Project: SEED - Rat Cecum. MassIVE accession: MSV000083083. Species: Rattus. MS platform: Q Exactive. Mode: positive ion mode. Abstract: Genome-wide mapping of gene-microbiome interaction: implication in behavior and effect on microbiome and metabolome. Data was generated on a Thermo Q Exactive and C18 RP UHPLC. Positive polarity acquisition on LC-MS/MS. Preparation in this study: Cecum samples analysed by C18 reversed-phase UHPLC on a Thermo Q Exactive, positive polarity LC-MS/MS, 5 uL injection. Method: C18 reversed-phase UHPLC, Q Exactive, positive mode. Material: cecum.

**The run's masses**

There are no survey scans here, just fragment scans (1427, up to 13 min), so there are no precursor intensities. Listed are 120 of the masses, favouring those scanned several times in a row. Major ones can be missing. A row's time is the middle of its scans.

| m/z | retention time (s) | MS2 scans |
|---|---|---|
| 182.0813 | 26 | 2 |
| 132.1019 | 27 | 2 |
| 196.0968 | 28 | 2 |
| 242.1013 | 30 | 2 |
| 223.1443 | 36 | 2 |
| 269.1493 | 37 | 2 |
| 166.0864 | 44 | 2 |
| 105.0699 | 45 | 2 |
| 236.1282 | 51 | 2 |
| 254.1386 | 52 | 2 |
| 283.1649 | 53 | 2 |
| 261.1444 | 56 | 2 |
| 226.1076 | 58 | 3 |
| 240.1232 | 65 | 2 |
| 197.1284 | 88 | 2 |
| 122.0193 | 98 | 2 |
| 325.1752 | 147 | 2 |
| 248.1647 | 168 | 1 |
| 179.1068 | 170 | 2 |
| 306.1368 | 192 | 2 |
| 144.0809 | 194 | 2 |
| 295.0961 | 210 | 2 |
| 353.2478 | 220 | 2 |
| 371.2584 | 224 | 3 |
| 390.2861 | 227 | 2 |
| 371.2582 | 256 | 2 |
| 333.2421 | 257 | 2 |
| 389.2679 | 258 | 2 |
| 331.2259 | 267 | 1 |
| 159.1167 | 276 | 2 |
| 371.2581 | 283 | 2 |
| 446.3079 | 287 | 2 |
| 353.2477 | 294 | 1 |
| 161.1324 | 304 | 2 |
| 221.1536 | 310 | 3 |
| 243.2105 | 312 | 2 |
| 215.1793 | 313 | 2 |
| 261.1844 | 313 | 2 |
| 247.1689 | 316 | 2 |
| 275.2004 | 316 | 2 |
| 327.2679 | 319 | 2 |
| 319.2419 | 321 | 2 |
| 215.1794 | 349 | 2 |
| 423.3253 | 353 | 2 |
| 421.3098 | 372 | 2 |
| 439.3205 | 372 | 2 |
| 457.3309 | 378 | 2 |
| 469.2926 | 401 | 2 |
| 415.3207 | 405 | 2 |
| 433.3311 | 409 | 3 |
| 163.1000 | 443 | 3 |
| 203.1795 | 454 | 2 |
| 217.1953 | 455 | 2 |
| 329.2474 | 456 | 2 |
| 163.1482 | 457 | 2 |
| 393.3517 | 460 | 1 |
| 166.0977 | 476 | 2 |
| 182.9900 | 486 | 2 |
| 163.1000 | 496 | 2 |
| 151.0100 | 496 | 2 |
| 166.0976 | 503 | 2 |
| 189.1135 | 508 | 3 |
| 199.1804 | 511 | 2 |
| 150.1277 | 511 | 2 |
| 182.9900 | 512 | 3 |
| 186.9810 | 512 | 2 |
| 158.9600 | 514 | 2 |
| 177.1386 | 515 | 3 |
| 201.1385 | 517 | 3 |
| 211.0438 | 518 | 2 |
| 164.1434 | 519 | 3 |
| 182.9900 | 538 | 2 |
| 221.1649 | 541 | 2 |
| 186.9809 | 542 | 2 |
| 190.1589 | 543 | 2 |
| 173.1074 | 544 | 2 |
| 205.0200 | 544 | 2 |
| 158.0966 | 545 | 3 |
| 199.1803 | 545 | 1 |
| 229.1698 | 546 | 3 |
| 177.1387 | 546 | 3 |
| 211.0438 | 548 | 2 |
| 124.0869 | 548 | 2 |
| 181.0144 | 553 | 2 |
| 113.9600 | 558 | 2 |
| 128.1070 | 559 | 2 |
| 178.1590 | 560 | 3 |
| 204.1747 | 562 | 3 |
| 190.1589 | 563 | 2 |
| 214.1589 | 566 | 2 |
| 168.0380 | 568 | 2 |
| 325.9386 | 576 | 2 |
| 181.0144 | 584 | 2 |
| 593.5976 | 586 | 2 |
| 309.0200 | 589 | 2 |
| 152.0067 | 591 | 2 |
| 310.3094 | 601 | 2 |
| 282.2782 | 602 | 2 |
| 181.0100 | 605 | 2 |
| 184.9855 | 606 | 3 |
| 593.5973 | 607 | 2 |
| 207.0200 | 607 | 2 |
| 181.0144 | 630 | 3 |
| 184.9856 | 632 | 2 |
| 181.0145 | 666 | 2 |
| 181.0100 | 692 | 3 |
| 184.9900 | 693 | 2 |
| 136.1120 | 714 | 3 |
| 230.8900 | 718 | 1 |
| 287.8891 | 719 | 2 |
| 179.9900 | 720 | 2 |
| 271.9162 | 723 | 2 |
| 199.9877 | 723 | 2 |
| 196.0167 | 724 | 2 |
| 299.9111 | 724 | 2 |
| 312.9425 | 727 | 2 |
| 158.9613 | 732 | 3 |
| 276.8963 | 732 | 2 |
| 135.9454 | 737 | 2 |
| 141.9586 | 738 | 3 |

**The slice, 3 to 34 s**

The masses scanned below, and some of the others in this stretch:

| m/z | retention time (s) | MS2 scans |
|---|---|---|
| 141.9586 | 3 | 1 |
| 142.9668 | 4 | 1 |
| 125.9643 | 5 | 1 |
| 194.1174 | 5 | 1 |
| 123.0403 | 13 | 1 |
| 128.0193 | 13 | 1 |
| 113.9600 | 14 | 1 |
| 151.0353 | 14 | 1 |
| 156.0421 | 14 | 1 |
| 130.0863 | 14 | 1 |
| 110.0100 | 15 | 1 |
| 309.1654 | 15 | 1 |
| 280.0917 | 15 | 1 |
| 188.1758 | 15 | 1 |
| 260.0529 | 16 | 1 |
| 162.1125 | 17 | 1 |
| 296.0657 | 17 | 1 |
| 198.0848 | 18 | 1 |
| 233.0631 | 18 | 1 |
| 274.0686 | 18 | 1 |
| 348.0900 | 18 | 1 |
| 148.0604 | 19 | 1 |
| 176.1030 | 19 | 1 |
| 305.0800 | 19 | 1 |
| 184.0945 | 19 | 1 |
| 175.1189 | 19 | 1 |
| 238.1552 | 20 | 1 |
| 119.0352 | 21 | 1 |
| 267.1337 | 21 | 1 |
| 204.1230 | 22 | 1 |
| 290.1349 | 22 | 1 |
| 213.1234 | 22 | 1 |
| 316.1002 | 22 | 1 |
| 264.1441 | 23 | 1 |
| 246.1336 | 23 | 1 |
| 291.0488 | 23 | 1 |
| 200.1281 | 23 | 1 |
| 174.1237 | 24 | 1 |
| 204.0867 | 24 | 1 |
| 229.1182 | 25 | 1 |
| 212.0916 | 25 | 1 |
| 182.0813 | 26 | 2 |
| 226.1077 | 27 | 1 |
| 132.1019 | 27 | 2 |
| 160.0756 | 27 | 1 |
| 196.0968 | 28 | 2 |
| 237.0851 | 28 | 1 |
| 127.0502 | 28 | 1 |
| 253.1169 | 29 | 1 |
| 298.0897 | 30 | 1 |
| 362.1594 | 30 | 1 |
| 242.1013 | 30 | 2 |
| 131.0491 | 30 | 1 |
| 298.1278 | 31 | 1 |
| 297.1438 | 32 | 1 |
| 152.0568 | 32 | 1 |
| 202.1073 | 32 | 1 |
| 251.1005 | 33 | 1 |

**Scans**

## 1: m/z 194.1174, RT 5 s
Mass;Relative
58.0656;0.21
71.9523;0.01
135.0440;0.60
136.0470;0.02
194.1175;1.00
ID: Ion formula C11H16NO2+; adduct and structure open.
Peak assignments:
- 194.1175 C11H16NO2+ (precursor)
- 135.0440 C8H7O2+ (C3H9N lost)
- 58.0656 C3H8N+

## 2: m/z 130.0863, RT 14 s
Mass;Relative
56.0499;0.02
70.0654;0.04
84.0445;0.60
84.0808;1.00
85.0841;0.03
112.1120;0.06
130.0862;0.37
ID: Ion formula C6H12NO2+; adduct and structure open. Likely class: Carboxylic acids and derivatives.
Peak assignments:
- 130.0862 C6H12NO2+ (precursor)
- 84.0808 C5H10N+ (CH2O2 lost)
- 84.0445 C4H6NO+ (C2H6O lost)
- 70.0654 C4H8N+ (C2H4O2 lost)

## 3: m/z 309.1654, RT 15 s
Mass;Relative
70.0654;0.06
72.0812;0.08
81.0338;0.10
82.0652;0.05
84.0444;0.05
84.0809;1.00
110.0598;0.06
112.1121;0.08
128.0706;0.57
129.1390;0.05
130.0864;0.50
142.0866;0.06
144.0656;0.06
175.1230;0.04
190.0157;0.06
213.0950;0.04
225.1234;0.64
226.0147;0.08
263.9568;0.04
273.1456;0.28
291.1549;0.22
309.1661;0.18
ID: [M+H]+ of C12H24N2O7. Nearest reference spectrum fructosyl-lysine, NC(CCCCNCC(=O)C(O)C(O)C(O)CO)C(=O)O; the fit is partial, so an isomer is as likely.
Peak assignments:
- 309.1661 C12H25N2O7+ (precursor)
- 291.1549 C12H23N2O6+ (H2O lost)
- 225.1234 C11H17N2O3+
- 175.1230 C11H15N2+
- 144.0656 C6H10NO3+
- 130.0864 C6H12NO2+
- 128.0706 C6H10NO2+
- 110.0598 C6H8NO+
- 84.0809 C5H10N+
- 82.0652 C5H8N+
- 81.0338 C5H5O+

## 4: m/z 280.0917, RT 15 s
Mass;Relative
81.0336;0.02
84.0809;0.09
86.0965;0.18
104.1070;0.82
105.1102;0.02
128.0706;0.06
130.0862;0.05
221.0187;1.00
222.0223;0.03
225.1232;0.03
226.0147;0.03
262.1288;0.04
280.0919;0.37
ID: Glycero-3-phosphocholine, C[N+](C)(C)CCOP(=O)([O-])OCC(O)CO; C8H20NO6P, [M+Na]+. No standard was run. Likely class: Glycerophospholipids.
Peak assignments:
- 280.0919 C8H20NNaO6P+ (precursor)
- 221.0187 C5H11NaO6P+ from *CCOP(=O)([O-])OCC(O)CO
- 130.0862 C6H12NO2+
- 128.0706 C6H10NO2+
- 104.1070 C5H14NO+ choline
- 86.0965 C5H12N+
- 84.0809 C5H10N+
Ranked candidates for C8H20NO6P [M+Na]+:
- Glycero-3-phosphocholine, C[N+](C)(C)CCOP(=O)([O-])OCC(O)CO: 0.96
- not listed: 0.04

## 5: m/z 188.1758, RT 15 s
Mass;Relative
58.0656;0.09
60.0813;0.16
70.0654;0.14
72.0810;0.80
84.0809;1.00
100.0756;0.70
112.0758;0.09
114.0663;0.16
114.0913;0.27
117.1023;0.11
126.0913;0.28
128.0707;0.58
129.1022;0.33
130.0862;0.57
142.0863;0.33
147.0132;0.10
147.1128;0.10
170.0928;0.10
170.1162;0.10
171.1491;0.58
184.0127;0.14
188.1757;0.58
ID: Likely formula C9H21N3O ([M+H]+, ion C9H22N3O+). Likely class: Carboximidic acids and derivatives.
Peak assignments:
- 188.1757 C9H22N3O+ (precursor)
- 171.1491 C9H19N2O+ (NH3 lost)
- 129.1022 C6H13N2O+ (C3H9N lost)
- 117.1023 C5H13N2O+ (C4H9N lost)
- 114.0913 C6H12NO+ (C3H10N2 lost)
- 100.0756 C5H10NO+ (C4H12N2 lost)
- 84.0809 C5H10N+
- 72.0810 C4H10N+
- 70.0654 C4H8N+
- 60.0813 C3H10N+
- 58.0656 C3H8N+
Ranked candidates for C9H21N3O [M+H]+:
- N1-Acetylspermidine, CC(=O)NCCCNCCCCN: 0.18
- not listed: 0.82

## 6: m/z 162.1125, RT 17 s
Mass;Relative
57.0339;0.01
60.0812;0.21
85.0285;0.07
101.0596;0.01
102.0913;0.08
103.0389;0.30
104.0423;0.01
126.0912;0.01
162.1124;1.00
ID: Ion formula C7H16NO3+; adduct and structure open.
Peak assignments:
- 162.1124 C7H16NO3+ (precursor)
- 103.0389 C4H7O3+ (C3H9N lost)
- 102.0913 C5H12NO+ (C2H4O2 lost)
- 85.0285 C4H5O2+
- 60.0812 C3H10N+

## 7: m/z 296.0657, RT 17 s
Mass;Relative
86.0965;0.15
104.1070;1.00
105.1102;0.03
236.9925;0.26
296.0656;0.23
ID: Elutes with scan 4, and the two masses fit one molecule, C8H20NO6P, as [M+Na]+ there and [M+K]+ here. Glycero-3-phosphocholine, C[N+](C)(C)CCOP(=O)([O-])OCC(O)CO; C8H20NO6P, [M+K]+. No standard was run. Likely class: Glycerophospholipids.
Peak assignments:
- 296.0656 C8H20KNO6P+ (precursor)
- 236.9925 C5H11KO6P+ from *CCOP(=O)([O-])OCC(O)CO
- 104.1070 C5H14NO+ choline
- 86.0965 C5H12N+
Ranked candidates for C8H20NO6P [M+K]+:
- Glycero-3-phosphocholine, C[N+](C)(C)CCOP(=O)([O-])OCC(O)CO: 0.95
- not listed: 0.05

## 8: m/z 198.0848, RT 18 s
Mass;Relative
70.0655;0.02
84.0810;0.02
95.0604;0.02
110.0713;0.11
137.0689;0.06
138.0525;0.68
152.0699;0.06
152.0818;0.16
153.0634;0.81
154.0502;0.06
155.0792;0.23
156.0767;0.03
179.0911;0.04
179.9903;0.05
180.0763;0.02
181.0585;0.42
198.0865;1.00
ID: [M+Na]+, C6H13N3O3, C(CCC(N)C(=O)O)NC(=N)O, Citrulline [level 2] Stereochemistry is not determined. Compound class: Carboxylic acids and derivatives.
Peak assignments:
- 198.0865 C6H13N3NaO3+ (precursor)
- 181.0585 C6H10N2NaO3+ (NH3 lost)
- 155.0792 C5H12N2NaO2+ (HNCO lost)
- 153.0634 C5H10N2NaO2+ (CH3NO lost)
- 138.0525 C5H9NNaO2+ (CH4N2O lost)
- 137.0689 C5H10N2NaO+ (CH3NO2 lost)

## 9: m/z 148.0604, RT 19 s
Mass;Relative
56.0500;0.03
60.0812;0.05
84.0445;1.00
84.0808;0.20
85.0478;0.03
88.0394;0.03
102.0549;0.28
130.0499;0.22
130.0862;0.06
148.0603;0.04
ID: C5H9NO4, seen as [M+H]+. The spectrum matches glutamic acid, NC(CCC(=O)O)C(=O)O (MSI level 2). Compound class: Carboxylic acids and derivatives.
Peak assignments:
- 148.0603 C5H10NO4+ (precursor)
- 130.0499 C5H8NO3+ (H2O lost)
- 102.0549 C4H8NO2+ (CH2O2 lost)
- 84.0445 C4H6NO+ (CH2O2 + H2O lost)
- 56.0500 C3H6N+ (C2H4O4 lost)

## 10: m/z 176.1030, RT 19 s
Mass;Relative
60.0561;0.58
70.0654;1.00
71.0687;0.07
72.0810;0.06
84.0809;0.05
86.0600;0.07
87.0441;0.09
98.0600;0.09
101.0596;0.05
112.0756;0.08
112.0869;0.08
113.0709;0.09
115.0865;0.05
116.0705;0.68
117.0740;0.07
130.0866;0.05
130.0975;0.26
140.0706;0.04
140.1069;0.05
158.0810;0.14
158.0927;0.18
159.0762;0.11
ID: Appears at about the same time as scan 8, and the two masses fit one molecule, C6H13N3O3, as [M+Na]+ there and [M+H]+ here. So this ion is probably C6H14N3O3+.
Peak assignments:
- 159.0762 C6H11N2O3+ (NH3 lost)
- 158.0927 C6H12N3O2+ (H2O lost)
- 130.0975 C5H12N3O+ (CH2O2 lost)
- 116.0705 C5H10NO2+ (CH4N2O lost)
- 115.0865 C5H11N2O+ (CH3NO2 lost)
- 113.0709 C5H9N2O+ (CH5NO2 lost)
- 112.0869 C5H10N3+ (CH2O2 + H2O lost)
- 101.0596 C5H9O2+ (CH5N3O lost)
- 98.0600 C5H8NO+ (CH6N2O2 lost)
- 87.0441 C4H7O2+ (C2H7N3O lost)
- 86.0600 C4H8NO+ (C2H6N2O2 lost)
- 84.0809 C5H10N+ (CH4N2O3 lost)
- 72.0810 C4H10N+
- 70.0654 C4H8N+
Ranked candidates for C6H13N3O3 [M+H]+:
- Citrulline, NC(=O)NCCCC(N)C(=O)O: 0.49
- 5-Guanidino-2-hydroxypentanoic acid, N=C(N)NCCCC(O)C(=O)O: 0.06
- not listed: 0.45

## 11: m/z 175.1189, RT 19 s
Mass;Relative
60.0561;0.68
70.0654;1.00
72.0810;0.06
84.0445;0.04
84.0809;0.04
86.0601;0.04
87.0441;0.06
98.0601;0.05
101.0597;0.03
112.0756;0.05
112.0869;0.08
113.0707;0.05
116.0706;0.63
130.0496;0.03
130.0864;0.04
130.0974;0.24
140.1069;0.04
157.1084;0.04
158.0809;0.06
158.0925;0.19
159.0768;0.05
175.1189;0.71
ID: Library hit: Arginine; C6H14N4O2; [M+H]+; N(CCCC(N)C(=O)O)C(=N)N.
Peak assignments:
- 175.1189 C6H15N4O2+ (precursor)
- 158.0925 C6H12N3O2+ (NH3 lost)
- 157.1084 C6H13N4O+ (H2O lost)
- 130.0974 C5H12N3O+ (CH3NO lost)
- 116.0706 C5H10NO2+ from *CCCC(N)C(=O)O
- 113.0707 C5H9N2O+ (CH6N2O lost)
- 112.0869 C5H10N3+ (CH5NO2 lost)
- 98.0601 C5H8NO+ (CH7N3O lost)
- 72.0810 C4H10N+
- 70.0654 C4H8N+

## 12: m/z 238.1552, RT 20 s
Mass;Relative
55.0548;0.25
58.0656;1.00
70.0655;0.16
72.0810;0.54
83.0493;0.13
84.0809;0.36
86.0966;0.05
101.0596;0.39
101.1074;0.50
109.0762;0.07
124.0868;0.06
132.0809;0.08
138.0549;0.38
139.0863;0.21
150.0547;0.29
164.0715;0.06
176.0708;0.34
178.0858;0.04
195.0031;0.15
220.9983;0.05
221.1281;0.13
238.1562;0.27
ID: Ion formula C12H20N3O2+; adduct and structure open.
Peak assignments:
- 238.1562 C12H20N3O2+ (precursor)
- 221.1281 C12H17N2O2+ (NH3 lost)
- 178.0858 C10H12NO2+ (C2H8N2 lost)
- 164.0715 C9H10NO2+ (C3H10N2 lost)
- 150.0547 C8H8NO2+ (C4H12N2 lost)
- 139.0863 C7H11N2O+ (C5H9NO lost)
- 138.0549 C7H8NO2+
- 132.0809 C9H10N+
- 124.0868 C6H10N3+
- 109.0762 C6H9N2+
- 101.1074 C5H13N2+
- 101.0596 C5H9O2+
- 86.0966 C5H12N+
- 84.0809 C5H10N+
- 83.0493 C5H7O+
- 72.0810 C4H10N+
- 70.0655 C4H8N+
- 58.0656 C3H8N+
- 55.0548 C4H7+

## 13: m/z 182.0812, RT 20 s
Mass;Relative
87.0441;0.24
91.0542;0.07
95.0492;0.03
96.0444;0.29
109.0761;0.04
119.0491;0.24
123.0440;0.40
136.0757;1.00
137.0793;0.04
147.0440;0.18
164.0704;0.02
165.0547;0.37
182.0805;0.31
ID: C9H11NO3, seen as [M+H]+. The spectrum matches Tyrosine, NC(Cc1ccc(O)cc1)C(=O)O (MSI level 2). Stereochemistry is not determined.
Peak assignments:
- 182.0805 C9H12NO3+ (precursor)
- 165.0547 C9H9O3+ (NH3 lost)
- 147.0440 C9H7O2+ (H2O + NH3 lost)
- 136.0757 C8H10NO+ (CH2O2 lost)
- 123.0440 C7H7O2+ (C2H5NO lost)
- 119.0491 C8H7O+ (CH5NO2 lost)
- 95.0492 C6H7O+ (C3H5NO2 lost)
- 91.0542 C7H7+ (C2H5NO3 lost)

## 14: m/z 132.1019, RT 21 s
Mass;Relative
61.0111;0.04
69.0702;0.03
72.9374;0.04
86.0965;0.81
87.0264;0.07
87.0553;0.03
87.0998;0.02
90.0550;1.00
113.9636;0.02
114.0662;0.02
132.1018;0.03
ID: Likely formula C6H13NO2 ([M+H]+, ion C6H14NO2+).
Peak assignments:
- 132.1018 C6H14NO2+ (precursor)
- 90.0550 C3H8NO2+ (C3H6 lost)
- 86.0965 C5H12N+ (CH2O2 lost)
Ranked candidates for C6H13NO2 [M+H]+:
- 2-(propan-2-ylamino)propanoic acid, CC(C)NC(C)C(=O)O: 0.05
- Leucine, CC(C)CC(N)C(=O)O: 0.05
- not listed: 0.90

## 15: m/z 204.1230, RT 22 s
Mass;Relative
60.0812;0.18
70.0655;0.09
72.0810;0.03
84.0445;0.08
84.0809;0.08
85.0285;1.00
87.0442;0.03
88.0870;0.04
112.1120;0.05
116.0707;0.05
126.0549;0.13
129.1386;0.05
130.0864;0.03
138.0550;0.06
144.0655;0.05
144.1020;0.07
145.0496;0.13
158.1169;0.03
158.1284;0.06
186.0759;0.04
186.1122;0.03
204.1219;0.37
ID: Ion formula C9H18NO4+; adduct and structure open.
Peak assignments:
- 204.1219 C9H18NO4+ (precursor)
- 145.0496 C6H9O4+ (C3H9N lost)
- 144.1020 C7H14NO2+ (C2H4O2 lost)
- 144.0655 C6H10NO3+ (C3H8O lost)
- 138.0550 C7H8NO2+
- 126.0549 C6H8NO2+
- 116.0707 C5H10NO2+ (C4H8O2 lost)
- 112.1120 C7H14N+ (C2H4O4 lost)
- 85.0285 C4H5O2+
- 84.0809 C5H10N+
- 84.0445 C4H6NO+
- 70.0655 C4H8N+
- 60.0812 C3H10N+

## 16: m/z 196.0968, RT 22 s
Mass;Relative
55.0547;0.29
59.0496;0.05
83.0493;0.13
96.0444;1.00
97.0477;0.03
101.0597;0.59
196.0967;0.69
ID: Ion formula C10H14NO3+; adduct and structure open.
Peak assignments:
- 196.0967 C10H14NO3+ (precursor)
- 101.0597 C5H9O2+ (C5H5NO lost)
- 96.0444 C5H6NO+
- 83.0493 C5H7O+
- 59.0496 C3H7O+
- 55.0547 C4H7+

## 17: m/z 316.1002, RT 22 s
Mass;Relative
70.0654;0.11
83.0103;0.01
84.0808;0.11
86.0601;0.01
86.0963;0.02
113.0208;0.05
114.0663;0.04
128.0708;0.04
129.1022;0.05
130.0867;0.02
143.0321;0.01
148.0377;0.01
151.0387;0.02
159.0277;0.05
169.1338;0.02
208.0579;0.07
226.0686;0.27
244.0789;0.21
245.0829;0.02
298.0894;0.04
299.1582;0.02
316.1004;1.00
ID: [M+Na]+ of C11H19NO8. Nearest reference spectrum N-Acetylmuramic Acid, CC(O)=NC1C(O)OC(CO)C(O)C1OC(C)C(=O)O; the fit is partial, so an isomer is as likely. (Organic oxygen compounds > Organooxygen compounds).
Peak assignments:
- 316.1004 C11H19NNaO8+ (precursor)
- 298.0894 C11H17NNaO7+ (H2O lost)
- 244.0789 C8H15NNaO6+ (C3H4O2 lost)
- 226.0686 C8H13NNaO5+ (C3H6O3 lost)
- 208.0579 C8H11NNaO4+
- 148.0377 C6H7NNaO2+
- 143.0321 C4H8NaO4+
- 113.0208 C3H6NaO3+
- 83.0103 C2H4NaO2+

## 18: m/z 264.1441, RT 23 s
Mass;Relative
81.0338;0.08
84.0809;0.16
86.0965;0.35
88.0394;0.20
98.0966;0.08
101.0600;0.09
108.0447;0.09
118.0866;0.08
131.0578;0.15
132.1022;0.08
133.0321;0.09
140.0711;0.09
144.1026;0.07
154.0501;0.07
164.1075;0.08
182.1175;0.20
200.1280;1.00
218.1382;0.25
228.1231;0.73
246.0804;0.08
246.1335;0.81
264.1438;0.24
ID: Likely formula C11H21NO6 ([M+H]+, ion C11H22NO6+). Likely class: Carboxylic acids and derivatives.
Peak assignments:
- 264.1438 C11H22NO6+ (precursor)
- 246.1335 C11H20NO5+ (H2O lost)
- 228.1231 C11H18NO4+ (2 H2O lost)
- 218.1382 C10H20NO4+ (CH2O2 lost)
- 200.1280 C10H18NO3+ (CH2O2 + H2O lost)
- 182.1175 C10H16NO2+
- 164.1075 C10H14NO+
- 144.1026 C7H14NO2+
- 140.0711 C7H10NO2+
- 132.1022 C6H14NO2+
- 118.0866 C5H12NO2+
- 108.0447 C6H6NO+
- 101.0600 C5H9O2+
- 98.0966 C6H12N+
- 88.0394 C3H6NO2+
- 86.0965 C5H12N+
- 84.0809 C5H10N+
- 81.0338 C5H5O+
Ranked candidates for C11H21NO6 [M+H]+:
- CC(C)CC(NCC(=O)C(O)C(O)CO)C(=O)O: 0.19
- CC(C)CC(NCC1(O)OCC(O)C1O)C(=O)O (in silico): 0.06
- not listed: 0.75

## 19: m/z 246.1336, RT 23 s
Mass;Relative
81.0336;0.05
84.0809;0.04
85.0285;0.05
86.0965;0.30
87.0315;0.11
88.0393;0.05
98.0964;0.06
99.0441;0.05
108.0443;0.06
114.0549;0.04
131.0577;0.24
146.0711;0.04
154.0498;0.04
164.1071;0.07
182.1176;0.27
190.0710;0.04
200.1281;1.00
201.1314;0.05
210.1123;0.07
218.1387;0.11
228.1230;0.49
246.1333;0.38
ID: Comes out with scan 18, and together they fit one molecule, C11H21NO6, as [M+H]+ there and [M+H-H2O]+ here. That would make the ion C11H20NO5+.
Peak assignments:
- 246.1333 C11H20NO5+ (precursor)
- 228.1230 C11H18NO4+ (H2O lost)
- 218.1387 C10H20NO4+ (CO lost)
- 210.1123 C11H16NO3+ (2 H2O lost)
- 200.1281 C10H18NO3+ (CH2O2 lost)
- 190.0710 C7H12NO5+ (C4H8 lost)
- 182.1176 C10H16NO2+ (CH2O2 + H2O lost)
- 164.1071 C10H14NO+
- 114.0549 C5H8NO2+
- 108.0443 C6H6NO+
- 99.0441 C5H7O2+
- 98.0964 C6H12N+
- 88.0393 C3H6NO2+
- 86.0965 C5H12N+
- 85.0285 C4H5O2+
- 84.0809 C5H10N+
- 81.0336 C5H5O+

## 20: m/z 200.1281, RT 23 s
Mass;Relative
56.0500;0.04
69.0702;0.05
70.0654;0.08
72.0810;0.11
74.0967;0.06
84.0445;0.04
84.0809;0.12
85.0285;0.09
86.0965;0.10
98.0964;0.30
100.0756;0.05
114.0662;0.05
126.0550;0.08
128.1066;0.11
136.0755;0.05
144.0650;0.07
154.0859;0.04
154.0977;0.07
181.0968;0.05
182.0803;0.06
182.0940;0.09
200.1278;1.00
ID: Ion formula C10H18NO3+; adduct and structure open.
Peak assignments:
- 200.1278 C10H18NO3+ (precursor)
- 182.0940 C10H14O3+•
- 154.0859 C8H12NO2+ (C2H6O lost)
- 144.0650 C6H10NO3+ (C4H8 lost)
- 136.0755 C8H10NO+
- 128.1066 C7H14NO+ (C3H4O2 lost)
- 126.0550 C6H8NO2+ (C4H10O lost)
- 100.0756 C5H10NO+
- 98.0964 C6H12N+
- 86.0965 C5H12N+
- 85.0285 C4H5O2+
- 84.0809 C5H10N+
- 84.0445 C4H6NO+
- 74.0967 C4H12N+
- 72.0810 C4H10N+
- 70.0654 C4H8N+
- 69.0702 C5H9+
- 56.0500 C3H6N+

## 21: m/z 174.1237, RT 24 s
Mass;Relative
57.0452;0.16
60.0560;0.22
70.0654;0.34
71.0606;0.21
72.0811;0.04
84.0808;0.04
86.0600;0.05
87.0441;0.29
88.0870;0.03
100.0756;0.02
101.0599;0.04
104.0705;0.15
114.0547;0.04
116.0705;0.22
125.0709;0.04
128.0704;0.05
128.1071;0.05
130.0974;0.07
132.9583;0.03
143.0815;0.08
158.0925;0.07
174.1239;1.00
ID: Likely formula C7H15N3O2 ([M+H]+, ion C7H16N3O2+).
Peak assignments:
- 174.1239 C7H16N3O2+ (precursor)
- 158.0925 C6H12N3O2+ (CH4 lost)
- 143.0815 C6H11N2O2+ (CH5N lost)
- 130.0974 C5H12N3O+ (C2H4O lost)
- 128.0704 C6H10NO2+ (CH6N2 lost)
- 125.0709 C6H9N2O+
- 116.0705 C5H10NO2+ (C2H6N2 lost)
- 114.0547 C5H8NO2+ (C2H8N2 lost)
- 104.0705 C4H10NO2+ (C3H6N2 lost)
- 101.0599 C5H9O2+ (C2H7N3 lost)
- 100.0756 C5H10NO+ (C2H6N2O lost)
- 88.0870 C3H10N3+ (C4H6O2 lost)
- 87.0441 C4H7O2+ (C3H9N3 lost)
- 86.0600 C4H8NO+ (C3H8N2O lost)
- 84.0808 C5H10N+ (C2H6N2O2 lost)
- 72.0811 C4H10N+
- 71.0606 C3H7N2+
- 70.0654 C4H8N+
- 57.0452 C2H5N2+
Ranked candidates for C7H15N3O2 [M+H]+:
- CN=C(NC)NCCCC(=O)O (in silico): 0.21
- not listed: 0.79

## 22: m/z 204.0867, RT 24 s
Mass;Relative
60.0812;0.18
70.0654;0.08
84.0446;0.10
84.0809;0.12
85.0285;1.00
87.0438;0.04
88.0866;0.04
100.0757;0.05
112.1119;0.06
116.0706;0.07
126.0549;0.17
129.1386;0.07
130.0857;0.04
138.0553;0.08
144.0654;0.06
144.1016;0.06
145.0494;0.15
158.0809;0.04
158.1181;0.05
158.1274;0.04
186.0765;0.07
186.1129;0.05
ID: Ion formula C8H14NO5+; adduct and structure open.
Peak assignments:
- 186.0765 C8H12NO4+ (H2O lost)
- 158.0809 C7H12NO3+ (CH2O2 lost)
- 145.0494 C6H9O4+ (C2H5NO lost)
- 144.0654 C6H10NO3+ (C2H4O2 lost)
- 138.0553 C7H8NO2+
- 126.0549 C6H8NO2+ (C2H6O3 lost)
- 116.0706 C5H10NO2+ (C3H4O3 lost)
- 100.0757 C5H10NO+
- 85.0285 C4H5O2+
- 84.0809 C5H10N+
- 84.0446 C4H6NO+
- 70.0654 C4H8N+
- 60.0812 C3H10N+

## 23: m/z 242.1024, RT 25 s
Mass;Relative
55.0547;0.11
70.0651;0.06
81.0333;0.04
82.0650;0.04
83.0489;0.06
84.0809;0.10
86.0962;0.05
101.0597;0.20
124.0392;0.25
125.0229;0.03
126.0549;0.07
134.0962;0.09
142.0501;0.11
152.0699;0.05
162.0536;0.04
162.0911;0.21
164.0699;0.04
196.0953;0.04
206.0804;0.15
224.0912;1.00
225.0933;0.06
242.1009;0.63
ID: Likely formula C11H15NO5 ([M+H]+, ion C11H16NO5+).
Peak assignments:
- 242.1009 C11H16NO5+ (precursor)
- 224.0912 C11H14NO4+ (H2O lost)
- 206.0804 C11H12NO3+ (2 H2O lost)
- 164.0699 C9H10NO2+ (C2H6O3 lost)
- 162.0911 C10H12NO+ (CH4O4 lost)
- 152.0699 C8H10NO2+ (C3H6O3 lost)
- 142.0501 C6H8NO3+
- 134.0962 C9H12N+
- 126.0549 C6H8NO2+
- 124.0392 C6H6NO2+
- 101.0597 C5H9O2+
- 86.0962 C5H12N+
- 84.0809 C5H10N+
- 83.0489 C5H7O+
- 82.0650 C5H8N+
- 70.0651 C4H8N+
- 55.0547 C4H7+

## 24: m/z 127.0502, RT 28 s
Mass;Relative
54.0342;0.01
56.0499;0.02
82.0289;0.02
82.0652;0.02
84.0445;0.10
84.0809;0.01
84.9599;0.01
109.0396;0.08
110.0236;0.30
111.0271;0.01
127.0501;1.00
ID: Putatively Thymine (C5H6N2O2, [M+H]+): Cc1cnc(O)nc1O. Class: Organoheterocyclic compounds > Diazines.
Peak assignments:
- 127.0501 C5H7N2O2+ (precursor)
- 110.0236 C5H4NO2+ (NH3 lost)
- 109.0396 C5H5N2O+ (H2O lost)
- 84.0445 C4H6NO+ (HNCO lost)
- 82.0289 C4H4NO+ (CH3NO lost)
- 56.0499 C3H6N+ (C2HNO2 lost)
- 54.0342 C3H4N+ (C2H3NO2 lost)

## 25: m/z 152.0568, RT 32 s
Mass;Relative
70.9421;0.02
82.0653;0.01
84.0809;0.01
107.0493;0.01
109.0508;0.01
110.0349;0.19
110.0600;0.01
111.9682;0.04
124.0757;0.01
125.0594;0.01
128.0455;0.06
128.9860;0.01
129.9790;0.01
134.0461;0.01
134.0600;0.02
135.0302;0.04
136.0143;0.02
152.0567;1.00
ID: Ion formula C5H6N5O+; adduct and structure open. Likely class: Imidazopyrimidines.
Peak assignments:
- 152.0567 C5H6N5O+ (precursor)
- 135.0302 C5H3N4O+ (NH3 lost)
- 110.0349 C4H4N3O+ (CH2N2 lost)
- 109.0508 C4H5N4+ (HNCO lost)

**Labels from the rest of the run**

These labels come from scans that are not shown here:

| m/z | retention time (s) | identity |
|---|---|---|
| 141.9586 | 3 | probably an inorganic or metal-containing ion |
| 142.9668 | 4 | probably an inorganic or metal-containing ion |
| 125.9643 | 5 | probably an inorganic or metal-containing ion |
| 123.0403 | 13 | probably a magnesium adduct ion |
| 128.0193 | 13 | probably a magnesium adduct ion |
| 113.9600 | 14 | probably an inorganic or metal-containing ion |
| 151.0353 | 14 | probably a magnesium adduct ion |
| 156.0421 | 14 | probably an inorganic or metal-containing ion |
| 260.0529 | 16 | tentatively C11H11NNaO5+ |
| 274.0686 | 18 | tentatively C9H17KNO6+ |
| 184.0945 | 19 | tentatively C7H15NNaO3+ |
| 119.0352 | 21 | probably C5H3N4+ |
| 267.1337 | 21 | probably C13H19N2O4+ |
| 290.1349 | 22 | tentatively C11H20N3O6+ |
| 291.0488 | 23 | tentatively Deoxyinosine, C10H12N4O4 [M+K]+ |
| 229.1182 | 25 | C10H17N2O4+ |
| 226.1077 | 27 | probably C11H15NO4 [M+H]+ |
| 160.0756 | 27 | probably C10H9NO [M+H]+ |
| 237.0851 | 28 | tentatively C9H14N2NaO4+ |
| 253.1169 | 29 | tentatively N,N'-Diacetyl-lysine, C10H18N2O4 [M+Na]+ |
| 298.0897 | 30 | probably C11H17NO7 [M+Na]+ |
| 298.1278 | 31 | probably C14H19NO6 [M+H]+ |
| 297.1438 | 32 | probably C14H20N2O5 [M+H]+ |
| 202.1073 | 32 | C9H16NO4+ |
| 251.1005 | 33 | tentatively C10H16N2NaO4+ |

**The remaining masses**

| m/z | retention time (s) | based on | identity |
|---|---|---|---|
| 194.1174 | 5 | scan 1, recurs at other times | C11H16NO2+ (perhaps background, or a peak's tail) |
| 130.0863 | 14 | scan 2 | C6H12NO2+ |
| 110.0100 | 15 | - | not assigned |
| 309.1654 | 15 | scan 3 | tentatively fructosyl-lysine or an isomer, C12H24N2O7 [M+H]+ |
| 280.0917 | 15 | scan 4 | Glycero-3-phosphocholine, C8H20NO6P [M+Na]+ |
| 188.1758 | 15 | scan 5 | probably C9H21N3O [M+H]+ |
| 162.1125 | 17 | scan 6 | C7H16NO3+ |
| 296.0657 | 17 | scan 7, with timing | probably [M+K]+ of the molecule that gives 280.0917 (Glycero-3-phosphocholine) |
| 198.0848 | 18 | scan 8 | putatively Citrulline, C6H13N3O3 [M+Na]+ |
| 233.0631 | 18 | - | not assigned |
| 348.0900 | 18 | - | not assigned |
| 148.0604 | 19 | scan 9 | putatively glutamic acid, C5H9NO4 [M+H]+ |
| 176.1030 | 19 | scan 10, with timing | probably [M+H]+ of the molecule that gives 198.0848 (putatively Citrulline) |
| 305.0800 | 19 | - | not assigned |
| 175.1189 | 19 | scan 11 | putatively Arginine, C6H14N4O2 [M+H]+ |
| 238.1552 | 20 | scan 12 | C12H20N3O2+ |
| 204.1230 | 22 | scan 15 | C9H18NO4+ |
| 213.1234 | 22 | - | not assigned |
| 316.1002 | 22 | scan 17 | tentatively N-Acetylmuramic Acid or an isomer, C11H19NO8 [M+Na]+ |
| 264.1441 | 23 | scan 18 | probably C11H21NO6 [M+H]+ |
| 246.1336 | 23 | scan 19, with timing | probably [M+H-H2O]+ of the molecule that gives 264.1441 (C11H21NO6) |
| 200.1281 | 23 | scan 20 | C10H18NO3+ |
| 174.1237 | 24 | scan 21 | probably C7H15N3O2 [M+H]+ |
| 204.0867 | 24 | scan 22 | C8H14NO5+ |
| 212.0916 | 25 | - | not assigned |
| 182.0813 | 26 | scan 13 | putatively Tyrosine, C9H11NO3 [M+H]+ |
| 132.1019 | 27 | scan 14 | probably C6H13NO2 [M+H]+ |
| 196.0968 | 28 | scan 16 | C10H14NO3+ |
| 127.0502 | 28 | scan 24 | putatively Thymine, C5H6N2O2 [M+H]+ |
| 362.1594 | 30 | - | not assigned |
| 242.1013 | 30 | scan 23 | probably C11H15NO5 [M+H]+ |
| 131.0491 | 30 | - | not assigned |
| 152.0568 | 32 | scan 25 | C5H6N5O+ |

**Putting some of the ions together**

- At 15 s, 2 masses probably come from one molecule, Glycero-3-phosphocholine (C8H20NO6P): 280.0917 [M+Na]+ and 296.0657 [M+K]+.
- At 18 s, 2 masses probably come from one molecule, putatively Citrulline (C6H13N3O3): 198.0848 [M+Na]+ and 176.1030 [M+H]+.
- At 23 s, 2 masses probably come from one molecule, C11H21NO6: 264.1441 [M+H]+ and 246.1336 [M+H-H2O]+.